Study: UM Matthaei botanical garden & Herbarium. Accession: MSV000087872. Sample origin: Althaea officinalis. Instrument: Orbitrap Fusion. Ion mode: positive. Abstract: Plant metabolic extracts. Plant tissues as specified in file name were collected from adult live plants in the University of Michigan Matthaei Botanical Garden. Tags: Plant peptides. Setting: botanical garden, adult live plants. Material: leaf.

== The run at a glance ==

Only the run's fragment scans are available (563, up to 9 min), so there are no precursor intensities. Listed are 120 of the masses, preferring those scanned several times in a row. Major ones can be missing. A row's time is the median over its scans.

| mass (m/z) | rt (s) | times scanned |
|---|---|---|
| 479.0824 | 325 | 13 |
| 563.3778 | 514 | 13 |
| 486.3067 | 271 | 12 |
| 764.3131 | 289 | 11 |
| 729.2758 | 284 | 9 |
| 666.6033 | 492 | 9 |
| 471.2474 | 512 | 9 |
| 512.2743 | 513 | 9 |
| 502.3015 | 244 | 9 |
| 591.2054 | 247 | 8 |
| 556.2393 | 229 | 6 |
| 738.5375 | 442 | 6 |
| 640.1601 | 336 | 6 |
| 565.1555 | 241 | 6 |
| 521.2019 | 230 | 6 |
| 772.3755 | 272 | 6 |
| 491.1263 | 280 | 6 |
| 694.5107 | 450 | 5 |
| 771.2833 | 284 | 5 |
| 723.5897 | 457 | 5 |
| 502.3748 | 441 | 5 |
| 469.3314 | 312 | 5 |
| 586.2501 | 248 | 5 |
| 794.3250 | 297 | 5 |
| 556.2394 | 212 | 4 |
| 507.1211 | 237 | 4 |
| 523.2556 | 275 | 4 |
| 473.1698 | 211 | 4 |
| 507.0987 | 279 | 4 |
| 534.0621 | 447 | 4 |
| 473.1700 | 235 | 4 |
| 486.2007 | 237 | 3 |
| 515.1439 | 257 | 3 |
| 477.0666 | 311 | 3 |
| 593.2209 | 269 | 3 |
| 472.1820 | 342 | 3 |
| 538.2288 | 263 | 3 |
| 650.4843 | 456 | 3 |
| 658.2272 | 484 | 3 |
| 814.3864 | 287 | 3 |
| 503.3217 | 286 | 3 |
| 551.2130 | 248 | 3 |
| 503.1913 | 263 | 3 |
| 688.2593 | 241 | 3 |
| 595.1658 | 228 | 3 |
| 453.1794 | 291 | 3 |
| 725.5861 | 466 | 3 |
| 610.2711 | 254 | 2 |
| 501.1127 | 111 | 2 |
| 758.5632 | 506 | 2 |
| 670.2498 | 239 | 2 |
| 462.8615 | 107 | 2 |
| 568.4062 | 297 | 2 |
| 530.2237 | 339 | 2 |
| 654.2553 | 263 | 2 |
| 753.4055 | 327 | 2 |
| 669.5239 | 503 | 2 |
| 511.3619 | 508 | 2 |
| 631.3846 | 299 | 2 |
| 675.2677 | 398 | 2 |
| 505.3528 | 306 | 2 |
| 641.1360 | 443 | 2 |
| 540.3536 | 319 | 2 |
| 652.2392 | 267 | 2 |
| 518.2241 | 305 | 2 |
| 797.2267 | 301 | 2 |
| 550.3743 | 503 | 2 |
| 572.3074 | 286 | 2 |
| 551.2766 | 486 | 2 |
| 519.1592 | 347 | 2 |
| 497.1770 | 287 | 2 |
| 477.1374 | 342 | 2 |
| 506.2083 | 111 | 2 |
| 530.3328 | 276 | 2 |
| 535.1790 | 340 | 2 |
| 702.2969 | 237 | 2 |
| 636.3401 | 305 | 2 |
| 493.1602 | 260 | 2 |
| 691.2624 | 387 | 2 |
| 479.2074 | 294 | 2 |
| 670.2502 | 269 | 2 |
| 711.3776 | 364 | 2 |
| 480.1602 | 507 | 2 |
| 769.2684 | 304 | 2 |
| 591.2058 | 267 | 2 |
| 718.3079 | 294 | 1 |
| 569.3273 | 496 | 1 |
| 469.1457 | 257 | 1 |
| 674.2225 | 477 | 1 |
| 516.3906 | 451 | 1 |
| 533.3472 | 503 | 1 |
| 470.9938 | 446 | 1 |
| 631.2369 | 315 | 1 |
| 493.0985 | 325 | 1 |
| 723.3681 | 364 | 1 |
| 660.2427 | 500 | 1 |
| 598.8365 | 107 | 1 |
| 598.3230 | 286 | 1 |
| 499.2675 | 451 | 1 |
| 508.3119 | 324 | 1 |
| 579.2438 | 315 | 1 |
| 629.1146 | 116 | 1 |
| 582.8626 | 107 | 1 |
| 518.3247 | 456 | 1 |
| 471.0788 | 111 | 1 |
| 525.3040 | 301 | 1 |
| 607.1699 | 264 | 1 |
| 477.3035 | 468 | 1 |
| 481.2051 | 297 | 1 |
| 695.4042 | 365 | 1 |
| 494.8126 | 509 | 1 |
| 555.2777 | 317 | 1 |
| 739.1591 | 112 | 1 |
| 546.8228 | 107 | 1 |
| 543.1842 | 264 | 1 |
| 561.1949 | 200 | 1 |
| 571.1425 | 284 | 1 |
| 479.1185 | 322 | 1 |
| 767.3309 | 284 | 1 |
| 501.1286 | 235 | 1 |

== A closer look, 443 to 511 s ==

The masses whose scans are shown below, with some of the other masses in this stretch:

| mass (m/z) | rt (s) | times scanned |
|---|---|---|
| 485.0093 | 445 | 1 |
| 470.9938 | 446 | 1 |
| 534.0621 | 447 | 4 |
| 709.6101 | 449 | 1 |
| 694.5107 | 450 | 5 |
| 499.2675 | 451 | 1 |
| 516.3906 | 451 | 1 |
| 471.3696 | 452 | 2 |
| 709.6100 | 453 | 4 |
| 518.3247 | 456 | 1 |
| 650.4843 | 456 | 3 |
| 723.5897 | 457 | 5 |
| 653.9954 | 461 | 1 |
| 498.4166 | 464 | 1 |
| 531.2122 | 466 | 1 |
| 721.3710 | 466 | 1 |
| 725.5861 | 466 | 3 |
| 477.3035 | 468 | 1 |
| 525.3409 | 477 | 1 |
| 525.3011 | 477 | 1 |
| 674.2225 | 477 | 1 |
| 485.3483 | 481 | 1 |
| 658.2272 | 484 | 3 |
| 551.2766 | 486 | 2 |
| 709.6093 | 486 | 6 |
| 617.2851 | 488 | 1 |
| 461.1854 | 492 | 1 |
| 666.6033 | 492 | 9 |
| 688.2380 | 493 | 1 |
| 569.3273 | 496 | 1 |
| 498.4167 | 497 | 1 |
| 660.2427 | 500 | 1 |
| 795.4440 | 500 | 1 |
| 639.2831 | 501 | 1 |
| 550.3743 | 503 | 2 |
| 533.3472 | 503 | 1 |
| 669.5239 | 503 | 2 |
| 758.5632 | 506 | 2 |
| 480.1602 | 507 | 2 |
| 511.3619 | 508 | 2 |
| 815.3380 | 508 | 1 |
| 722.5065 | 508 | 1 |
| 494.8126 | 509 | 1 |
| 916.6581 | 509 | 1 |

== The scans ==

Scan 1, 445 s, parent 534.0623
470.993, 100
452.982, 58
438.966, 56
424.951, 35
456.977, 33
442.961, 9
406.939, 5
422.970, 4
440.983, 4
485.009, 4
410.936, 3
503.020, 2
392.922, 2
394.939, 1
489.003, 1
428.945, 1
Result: Reads as inorganic or metal-containing ion. Confidence 0.80.

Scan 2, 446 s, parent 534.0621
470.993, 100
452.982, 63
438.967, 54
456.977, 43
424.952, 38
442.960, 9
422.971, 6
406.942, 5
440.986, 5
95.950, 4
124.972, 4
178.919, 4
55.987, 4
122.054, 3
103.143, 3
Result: Reads as inorganic or metal-containing ion. Confidence 0.80.

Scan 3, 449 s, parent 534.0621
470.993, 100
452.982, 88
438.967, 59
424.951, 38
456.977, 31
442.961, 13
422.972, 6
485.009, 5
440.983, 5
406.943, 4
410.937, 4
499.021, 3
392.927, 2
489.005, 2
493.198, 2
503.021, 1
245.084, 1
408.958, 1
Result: Reads as inorganic or metal-containing ion. Confidence 0.80.

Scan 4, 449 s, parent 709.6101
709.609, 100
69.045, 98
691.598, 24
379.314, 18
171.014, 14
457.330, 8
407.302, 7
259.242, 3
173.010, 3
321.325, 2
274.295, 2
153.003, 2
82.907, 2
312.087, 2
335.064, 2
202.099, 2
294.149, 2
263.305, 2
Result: Losses from the precursor: H2O to 691.598. Small ions: 69.045 C3H5N2+. No formula scored well. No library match.

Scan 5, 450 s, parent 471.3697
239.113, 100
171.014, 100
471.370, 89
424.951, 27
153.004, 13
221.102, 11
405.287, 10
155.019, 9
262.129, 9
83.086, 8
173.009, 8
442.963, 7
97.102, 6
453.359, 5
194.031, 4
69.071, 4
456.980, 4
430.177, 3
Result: Small ions: 97.102 C7H13+, 83.086 C6H11+. No formula scored well. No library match.

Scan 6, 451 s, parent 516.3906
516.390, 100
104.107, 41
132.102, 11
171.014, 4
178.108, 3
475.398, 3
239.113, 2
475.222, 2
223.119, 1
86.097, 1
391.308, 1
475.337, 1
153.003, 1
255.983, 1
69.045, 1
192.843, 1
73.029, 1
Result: [M+H]+ of C28H53NO7; a weak lead is LDGCC 18:1, CCCCCCCCC=CCCCCCCCC(=O)OCC(O)COC(OCC[N+](C)(C)C)C(=O)[O-] or something close to it. A better scan would help confirm this. Confidence 0.58.
Fragment ions:
m/z 104.107 C5H14NO+
m/z 132.102 C6H14NO2+
m/z 178.108 C7H16NO4+
m/z 239.113 C9H19O7+
m/z 516.390 C28H54NO7+ precursor

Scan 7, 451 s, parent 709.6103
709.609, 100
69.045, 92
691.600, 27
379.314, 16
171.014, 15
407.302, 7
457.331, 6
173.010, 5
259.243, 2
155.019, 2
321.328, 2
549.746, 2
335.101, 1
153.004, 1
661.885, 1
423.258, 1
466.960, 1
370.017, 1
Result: Losses from the precursor: H2O to 691.600. Small ions: 69.045 C3H5N2+. No formula scored well. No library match.

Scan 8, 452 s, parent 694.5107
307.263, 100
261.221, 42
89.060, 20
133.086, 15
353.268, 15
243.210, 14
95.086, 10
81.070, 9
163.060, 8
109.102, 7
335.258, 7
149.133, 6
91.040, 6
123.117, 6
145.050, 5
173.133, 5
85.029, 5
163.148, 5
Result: Likely formula C36H68O11 ([M+NH4]+, ion C36H72NO11+). Confidence 0.86. Class: Fatty Acyls.
Fragment ions:
m/z 81.070 C6H9+
m/z 85.029 C4H5O2+
m/z 89.060 C4H9O2+
m/z 91.040 C3H7O3+
m/z 95.086 C7H11+
m/z 109.102 C8H13+
m/z 123.117 C9H15+
m/z 133.086 C6H13O3+
m/z 145.050 C6H9O4+
m/z 149.133 C11H17+
m/z 163.060 C6H11O5+
m/z 163.148 C12H19+
m/z 173.133 C13H17+
m/z 243.210 C18H27+
m/z 261.221 C18H29O+
m/z 307.263 C20H35O2+
m/z 335.258 C21H35O3+
m/z 353.268 C21H37O4+
Ranked candidates for C36H68O11 [M+NH4]+:
CCCCCC=CCC=CCCCCCCCC(=O)OCCOCCOCCOCCOCCOCCOCCOCCOCCO (in silico): 22%
none of these: 78%

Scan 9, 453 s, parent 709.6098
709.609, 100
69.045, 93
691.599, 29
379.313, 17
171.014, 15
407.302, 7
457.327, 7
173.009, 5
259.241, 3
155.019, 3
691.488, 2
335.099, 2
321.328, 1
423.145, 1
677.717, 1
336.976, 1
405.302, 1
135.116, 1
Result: Losses from the precursor: H2O to 691.599. Small ions: 69.045 C3H5N2+. No formula scored well. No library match.

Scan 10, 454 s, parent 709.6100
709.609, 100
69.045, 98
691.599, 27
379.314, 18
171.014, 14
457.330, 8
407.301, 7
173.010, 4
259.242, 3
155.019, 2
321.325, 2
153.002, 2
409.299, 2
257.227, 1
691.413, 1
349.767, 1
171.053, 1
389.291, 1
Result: Losses from the precursor: H2O to 691.599. Small ions: 69.045 C3H5N2+. No formula scored well. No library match.

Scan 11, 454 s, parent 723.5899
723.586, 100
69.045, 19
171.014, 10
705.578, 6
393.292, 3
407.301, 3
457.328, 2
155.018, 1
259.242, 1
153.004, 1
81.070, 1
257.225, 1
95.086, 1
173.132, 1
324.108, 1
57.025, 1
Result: Losses from the precursor: H2O to 705.578. Small ions: 81.070 C6H9+, 69.045 C3H5N2+. No formula scored well. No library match.

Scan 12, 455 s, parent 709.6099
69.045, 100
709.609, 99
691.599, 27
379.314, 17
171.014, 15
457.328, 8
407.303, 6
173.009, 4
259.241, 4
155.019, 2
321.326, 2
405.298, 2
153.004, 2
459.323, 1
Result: Losses from the precursor: H2O to 691.599. Small ions: 69.045 C3H5N2+. No formula scored well. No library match.

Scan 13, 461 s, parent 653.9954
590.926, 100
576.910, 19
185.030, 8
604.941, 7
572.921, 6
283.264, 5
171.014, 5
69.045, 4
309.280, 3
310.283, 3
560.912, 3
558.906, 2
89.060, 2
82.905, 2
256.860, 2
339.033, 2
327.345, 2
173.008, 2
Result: Reads as inorganic or metal-containing ion. Confidence 0.80.

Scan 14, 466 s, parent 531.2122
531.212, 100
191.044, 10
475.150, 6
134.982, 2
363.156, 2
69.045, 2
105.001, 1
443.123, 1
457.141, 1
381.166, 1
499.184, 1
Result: Losses from the precursor: C4H8 to 475.150. Small ions: 69.045 C3H5N2+. Tentative formulas, best first: C22H35N4O9S+ 0.08. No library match.

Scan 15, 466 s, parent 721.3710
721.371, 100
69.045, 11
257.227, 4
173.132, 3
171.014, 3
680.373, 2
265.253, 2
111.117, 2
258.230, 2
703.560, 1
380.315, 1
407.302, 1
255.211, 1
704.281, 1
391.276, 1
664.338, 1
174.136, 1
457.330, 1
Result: Likely formula C43H54O8 ([M+Na]+, ion C43H54NaO8+). Confidence 0.91. Class: Benzene and substituted derivatives. This ion alone may not settle the call.
Fragment ions:
m/z 111.117 C8H15+
m/z 173.132 C13H17+
m/z 255.211 C19H27+
m/z 257.227 C19H29+
m/z 265.253 C18H33O+
m/z 407.302 C21H43O7+
m/z 680.373 C43H52O7+•
m/z 721.371 C43H54NaO8+ precursor

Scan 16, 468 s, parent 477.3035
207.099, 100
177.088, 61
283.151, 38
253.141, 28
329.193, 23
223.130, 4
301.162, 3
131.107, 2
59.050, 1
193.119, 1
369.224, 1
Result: No formula scored well. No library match.

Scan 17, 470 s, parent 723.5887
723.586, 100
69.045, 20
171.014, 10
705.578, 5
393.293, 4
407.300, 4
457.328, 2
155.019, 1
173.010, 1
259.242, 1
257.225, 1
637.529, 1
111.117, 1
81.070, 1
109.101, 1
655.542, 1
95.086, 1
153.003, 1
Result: Losses from the precursor: H2O to 705.578. Small ions: 69.045 C3H5N2+. No formula scored well. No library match.

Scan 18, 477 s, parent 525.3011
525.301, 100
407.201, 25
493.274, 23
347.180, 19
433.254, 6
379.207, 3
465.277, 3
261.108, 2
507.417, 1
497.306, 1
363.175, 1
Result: Losses from the precursor: CH4O to 493.274. Tentative formulas, best first: C35H41O4+ 0.46. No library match.

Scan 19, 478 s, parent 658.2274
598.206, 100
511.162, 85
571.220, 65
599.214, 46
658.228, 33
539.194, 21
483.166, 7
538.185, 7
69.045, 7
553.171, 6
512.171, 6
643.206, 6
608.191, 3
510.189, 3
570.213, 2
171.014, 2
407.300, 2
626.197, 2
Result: Losses from the precursor: C2H4O2 to 598.206. Small ions: 69.045 C3H5N2+. Tentative formulas, best first: C36H36NO11+ 0.33. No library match.

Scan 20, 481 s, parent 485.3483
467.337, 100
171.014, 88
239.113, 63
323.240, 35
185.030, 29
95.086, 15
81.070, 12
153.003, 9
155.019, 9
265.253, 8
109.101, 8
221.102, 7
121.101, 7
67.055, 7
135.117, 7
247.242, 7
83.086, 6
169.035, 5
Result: Losses from the precursor: H2O to 467.337. Small ions: 135.117 C10H15+, 121.101 C9H13+, 109.101 C8H13+, 95.086 C7H11+, 83.086 C6H11+, 81.070 C6H9+, 67.055 C5H7+. No formula scored well. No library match.

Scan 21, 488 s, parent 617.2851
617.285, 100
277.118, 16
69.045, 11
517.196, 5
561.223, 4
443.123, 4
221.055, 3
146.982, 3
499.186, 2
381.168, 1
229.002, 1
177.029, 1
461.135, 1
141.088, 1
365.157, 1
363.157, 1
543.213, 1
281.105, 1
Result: Losses from the precursor: C4H8 to 561.223. Small ions: 69.045 C3H5N2+. No formula scored well. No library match.

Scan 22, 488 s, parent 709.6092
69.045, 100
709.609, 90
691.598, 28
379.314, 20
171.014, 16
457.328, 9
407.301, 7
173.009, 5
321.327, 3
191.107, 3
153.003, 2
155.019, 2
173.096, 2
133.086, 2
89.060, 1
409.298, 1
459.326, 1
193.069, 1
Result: Losses from the precursor: H2O to 691.598. Small ions: 69.045 C3H5N2+. No formula scored well. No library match.

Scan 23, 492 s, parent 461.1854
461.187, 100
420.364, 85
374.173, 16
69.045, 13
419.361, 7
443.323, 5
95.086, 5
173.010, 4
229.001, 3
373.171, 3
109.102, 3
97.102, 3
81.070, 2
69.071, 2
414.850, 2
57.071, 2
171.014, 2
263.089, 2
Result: Small ions: 95.086 C7H11+, 69.045 C3H5N2+. No formula scored well. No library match.

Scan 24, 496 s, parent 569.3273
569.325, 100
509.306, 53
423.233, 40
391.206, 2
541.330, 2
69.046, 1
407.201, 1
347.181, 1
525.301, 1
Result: Losses from the precursor: C2H4O2 to 509.306. Tentative formulas, best first: C37H45O5+ 0.35. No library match.

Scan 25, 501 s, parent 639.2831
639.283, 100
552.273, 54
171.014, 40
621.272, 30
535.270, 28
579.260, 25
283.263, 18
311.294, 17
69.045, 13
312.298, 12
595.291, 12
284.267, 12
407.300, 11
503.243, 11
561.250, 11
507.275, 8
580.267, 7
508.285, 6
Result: Tentative composition C36H39N4O7+. Confidence 0.75. Class: Tetrapyrroles and derivatives.
Fragment ions:
m/z 69.045 C3H5N2+
m/z 508.285 C34H38NO3+
m/z 561.250 C34H33N4O4+
m/z 579.260 C34H35N4O5+
m/z 595.291 C35H39N4O5+
m/z 621.272 C36H37N4O6+
m/z 639.283 C36H39N4O7+ precursor

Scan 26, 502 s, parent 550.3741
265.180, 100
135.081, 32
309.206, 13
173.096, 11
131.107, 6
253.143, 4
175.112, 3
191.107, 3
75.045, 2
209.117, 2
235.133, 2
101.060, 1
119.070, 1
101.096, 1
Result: [M+NH4]+ of C31H48O7; best candidate, uncertain: CCCCOCCOCC(O)COc1ccc(C(C)(C)c2ccc(OCC(O)COCCCC)cc2)cc1. Confidence 0.65. Class: Benzene and substituted derivatives.
Fragment ions:
m/z 131.107 C7H15O2+
m/z 135.081 C9H11O+
m/z 173.096 C12H13O+
m/z 265.180 C16H25O3+
m/z 309.206 C18H29O4+
Ranked candidates for C31H48O7 [M+NH4]+:
CCCCOCCOCC(O)COc1ccc(C(C)(C)c2ccc(OCC(O)COCCCC)cc2)cc1: 65%
CC(C)COCCOCC(O)COc1ccc(C(C)(C)c2ccc(OCC(O)COCC(C)C)cc2)cc1 (in silico): 3%
none of these: 32%

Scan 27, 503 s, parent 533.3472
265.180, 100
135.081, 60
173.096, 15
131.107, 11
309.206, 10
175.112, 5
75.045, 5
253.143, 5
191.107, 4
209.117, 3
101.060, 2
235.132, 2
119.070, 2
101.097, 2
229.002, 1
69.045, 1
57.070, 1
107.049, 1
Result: Appears at about the same time as scan 26, and together they fit one molecule, C31H48O7, as [M+NH4]+ there and [M+H]+ here. Likely CCCCOCCOCC(O)COc1ccc(C(C)(C)c2ccc(OCC(O)COCCCC)cc2)cc1 (C31H48O7, [M+H]+). Confidence 0.74. Class: Benzene and substituted derivatives.
Fragment ions:
m/z 75.045 C3H7O2+
m/z 131.107 C7H15O2+
m/z 135.081 C9H11O+
m/z 173.096 C12H13O+
m/z 175.112 C12H15O+
m/z 253.143 C14H21O4+
m/z 265.180 C16H25O3+
m/z 309.206 C18H29O4+
Ranked candidates for C31H48O7 [M+H]+:
CCCCOCCOCC(O)COc1ccc(C(C)(C)c2ccc(OCC(O)COCCCC)cc2)cc1: 74%
none of these: 26%

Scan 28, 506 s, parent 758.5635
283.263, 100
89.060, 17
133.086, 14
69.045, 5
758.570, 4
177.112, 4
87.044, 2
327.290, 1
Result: [M+NH4]+ of C38H76O13; probably CCCCCCCCCCCCCCCC(=O)OCCOCCOCCOCCOCCOCCOCCOCCOCCOCCOCCO or a near isomer. Confidence 0.71. Class: Fatty Acyls.
Fragment ions:
m/z 89.060 C4H9O2+
m/z 133.086 C6H13O3+
m/z 177.112 C8H17O4+
m/z 283.263 C18H35O2+
m/z 758.570 C38H80NO13+ precursor

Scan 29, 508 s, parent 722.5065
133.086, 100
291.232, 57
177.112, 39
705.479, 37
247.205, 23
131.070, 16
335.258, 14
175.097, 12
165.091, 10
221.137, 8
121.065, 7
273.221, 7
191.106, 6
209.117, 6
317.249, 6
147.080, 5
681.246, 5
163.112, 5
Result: [M+NH4]+ of C37H68O12; a weak lead is CCCCCCCCCc1ccc(OCCOCCOCCOCCOCCOCCOCCOCCOCCOCCOCCO)cc1 or something close to it. Confidence 0.52. Class: Phenol ethers.
Fragment ions:
m/z 121.065 C8H9O+
m/z 131.070 C6H11O3+
m/z 133.086 C6H13O3+
m/z 147.080 C10H11O+
m/z 163.112 C11H15O+
m/z 165.091 C10H13O2+
m/z 175.097 C8H15O4+
m/z 177.112 C8H17O4+
m/z 191.106 C12H15O2+
m/z 209.117 C12H17O3+
m/z 247.205 C17H27O+
m/z 273.221 C19H29O+
m/z 291.232 C19H31O2+
m/z 317.249 C21H33O2+
m/z 335.258 C21H35O3+
m/z 705.479 C37H69O12+
Ranked candidates for C37H68O12 [M+NH4]+:
CCCCCCCCCc1ccc(OCCOCCOCCOCCOCCOCCOCCOCCOCCOCCOCCO)cc1: 39%
CCCCCCC(C)(C)c1ccc(OCCOCCOCCOCCOCCOCCOCCOCCOCCOCCOCCO)cc1: 5%
CCC(C)CCC(CC)c1ccc(OCCOCCOCCOCCOCCOCCOCCOCCOCCOCCOCCO)cc1: 5%
CCCCCC(C)(CC)c1ccc(OCCOCCOCCOCCOCCOCCOCCOCCOCCOCCOCCO)cc1: 4%
none of these: 47%

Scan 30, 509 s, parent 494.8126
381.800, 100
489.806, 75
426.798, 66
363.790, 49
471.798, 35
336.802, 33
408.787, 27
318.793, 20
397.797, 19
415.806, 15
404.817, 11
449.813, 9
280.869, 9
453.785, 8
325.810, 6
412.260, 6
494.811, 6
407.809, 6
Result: Reads as inorganic or metal-containing ion. Confidence 0.80.

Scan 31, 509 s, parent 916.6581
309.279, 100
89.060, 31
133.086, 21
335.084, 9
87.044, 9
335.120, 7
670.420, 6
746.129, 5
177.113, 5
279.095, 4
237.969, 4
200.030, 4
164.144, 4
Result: [M+NH4]+ of C46H90O16; probably CCCCCCCCC=CCCCCCCCC(=O)OCCOCCOCCOCCOCCOCCOCCOCCOCCOCCOCCOCCOCCOCCO or a near isomer. Confidence 0.73.
Fragment ions:
m/z 87.044 C4H7O2+
m/z 89.060 C4H9O2+
m/z 133.086 C6H13O3+
m/z 177.113 C8H17O4+
m/z 309.279 C20H37O2+
m/z 335.084 C9H19O13+
m/z 335.120 C10H23O12+

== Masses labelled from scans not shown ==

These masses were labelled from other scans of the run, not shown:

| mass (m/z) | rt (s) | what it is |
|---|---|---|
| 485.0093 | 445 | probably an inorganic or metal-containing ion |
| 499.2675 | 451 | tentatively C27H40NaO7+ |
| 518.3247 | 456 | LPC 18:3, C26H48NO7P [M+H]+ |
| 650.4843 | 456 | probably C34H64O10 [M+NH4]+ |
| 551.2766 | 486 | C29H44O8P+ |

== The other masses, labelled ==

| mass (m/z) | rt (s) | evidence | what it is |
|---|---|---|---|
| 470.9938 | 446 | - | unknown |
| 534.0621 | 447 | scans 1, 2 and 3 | probably an inorganic or metal-containing ion |
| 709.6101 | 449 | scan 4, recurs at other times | unknown (perhaps background, or a peak's tail) |
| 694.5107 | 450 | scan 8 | probably C36H68O11 [M+NH4]+ |
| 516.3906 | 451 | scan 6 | tentatively LDGCC 18:1 or an isomer, C28H53NO7 [M+H]+ |
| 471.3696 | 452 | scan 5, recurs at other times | unknown (perhaps background, or a peak's tail) |
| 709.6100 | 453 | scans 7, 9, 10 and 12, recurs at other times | unknown (perhaps background, or a peak's tail) |
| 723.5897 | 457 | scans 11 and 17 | unknown |
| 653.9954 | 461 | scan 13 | probably an inorganic or metal-containing ion |
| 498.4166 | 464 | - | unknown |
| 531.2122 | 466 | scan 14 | unknown |
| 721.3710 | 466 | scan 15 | probably C43H54O8 [M+Na]+ |
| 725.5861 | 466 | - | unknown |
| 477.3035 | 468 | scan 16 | unknown |
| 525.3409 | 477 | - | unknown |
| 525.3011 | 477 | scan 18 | unknown |
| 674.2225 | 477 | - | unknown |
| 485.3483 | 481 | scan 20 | unknown |
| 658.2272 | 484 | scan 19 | unknown |
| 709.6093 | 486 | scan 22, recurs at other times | unknown (perhaps background, or a peak's tail) |
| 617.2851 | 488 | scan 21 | unknown |
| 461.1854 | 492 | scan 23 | unknown |
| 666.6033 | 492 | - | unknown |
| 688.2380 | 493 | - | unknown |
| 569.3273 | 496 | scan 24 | unknown |
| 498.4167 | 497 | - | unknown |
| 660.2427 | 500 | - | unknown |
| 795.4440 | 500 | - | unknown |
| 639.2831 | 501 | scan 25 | tentatively C36H39N4O7+ |
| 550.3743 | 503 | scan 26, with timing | probably [M+NH4]+ of the molecule that gives 533.3472 (C31H48O7), usually a lab contaminant |
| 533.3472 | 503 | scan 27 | likely CCCCOCCOCC(O)COc1ccc(C(C)(C)c2ccc(OCC(O)COCCCC)cc2)cc1, C31H48O7 [M+H]+, usually a lab contaminant |
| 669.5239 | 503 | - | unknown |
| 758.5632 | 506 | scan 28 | likely CCCCCCCCCCCCCCCC(=O)OCCOCCOCCOCCOCCOCCOCCOCCOCCOCCOCCO or an isomer, C38H76O13 [M+NH4]+, usually a lab contaminant |
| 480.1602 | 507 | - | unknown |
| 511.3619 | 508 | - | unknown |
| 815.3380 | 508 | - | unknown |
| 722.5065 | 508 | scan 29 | tentatively CCCCCCCCCc1ccc(OCCOCCOCCOCCOCCOCCOCCOCCOCCOCCOCCO)cc1 or an isomer, C37H68O12 [M+NH4]+, usually a lab contaminant |
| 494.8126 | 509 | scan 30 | probably an inorganic or metal-containing ion |
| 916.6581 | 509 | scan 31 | likely CCCCCCCCC=CCCCCCCCC(=O)OCCOCCOCCOCCOCCOCCOCCOCCOCCOCCOCCOCCOCCOCCO or an isomer, C46H90O16 [M+NH4]+, usually a lab contaminant |

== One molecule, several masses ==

- At 503 s, 2 masses probably come from one molecule, likely CCCCOCCOCC(O)COc1ccc(C(C)(C)c2ccc(OCC(O)COCCCC)cc2)cc1 (C31H48O7), usually a lab contaminant: 533.3472 [M+H]+ and 550.3743 [M+NH4]+.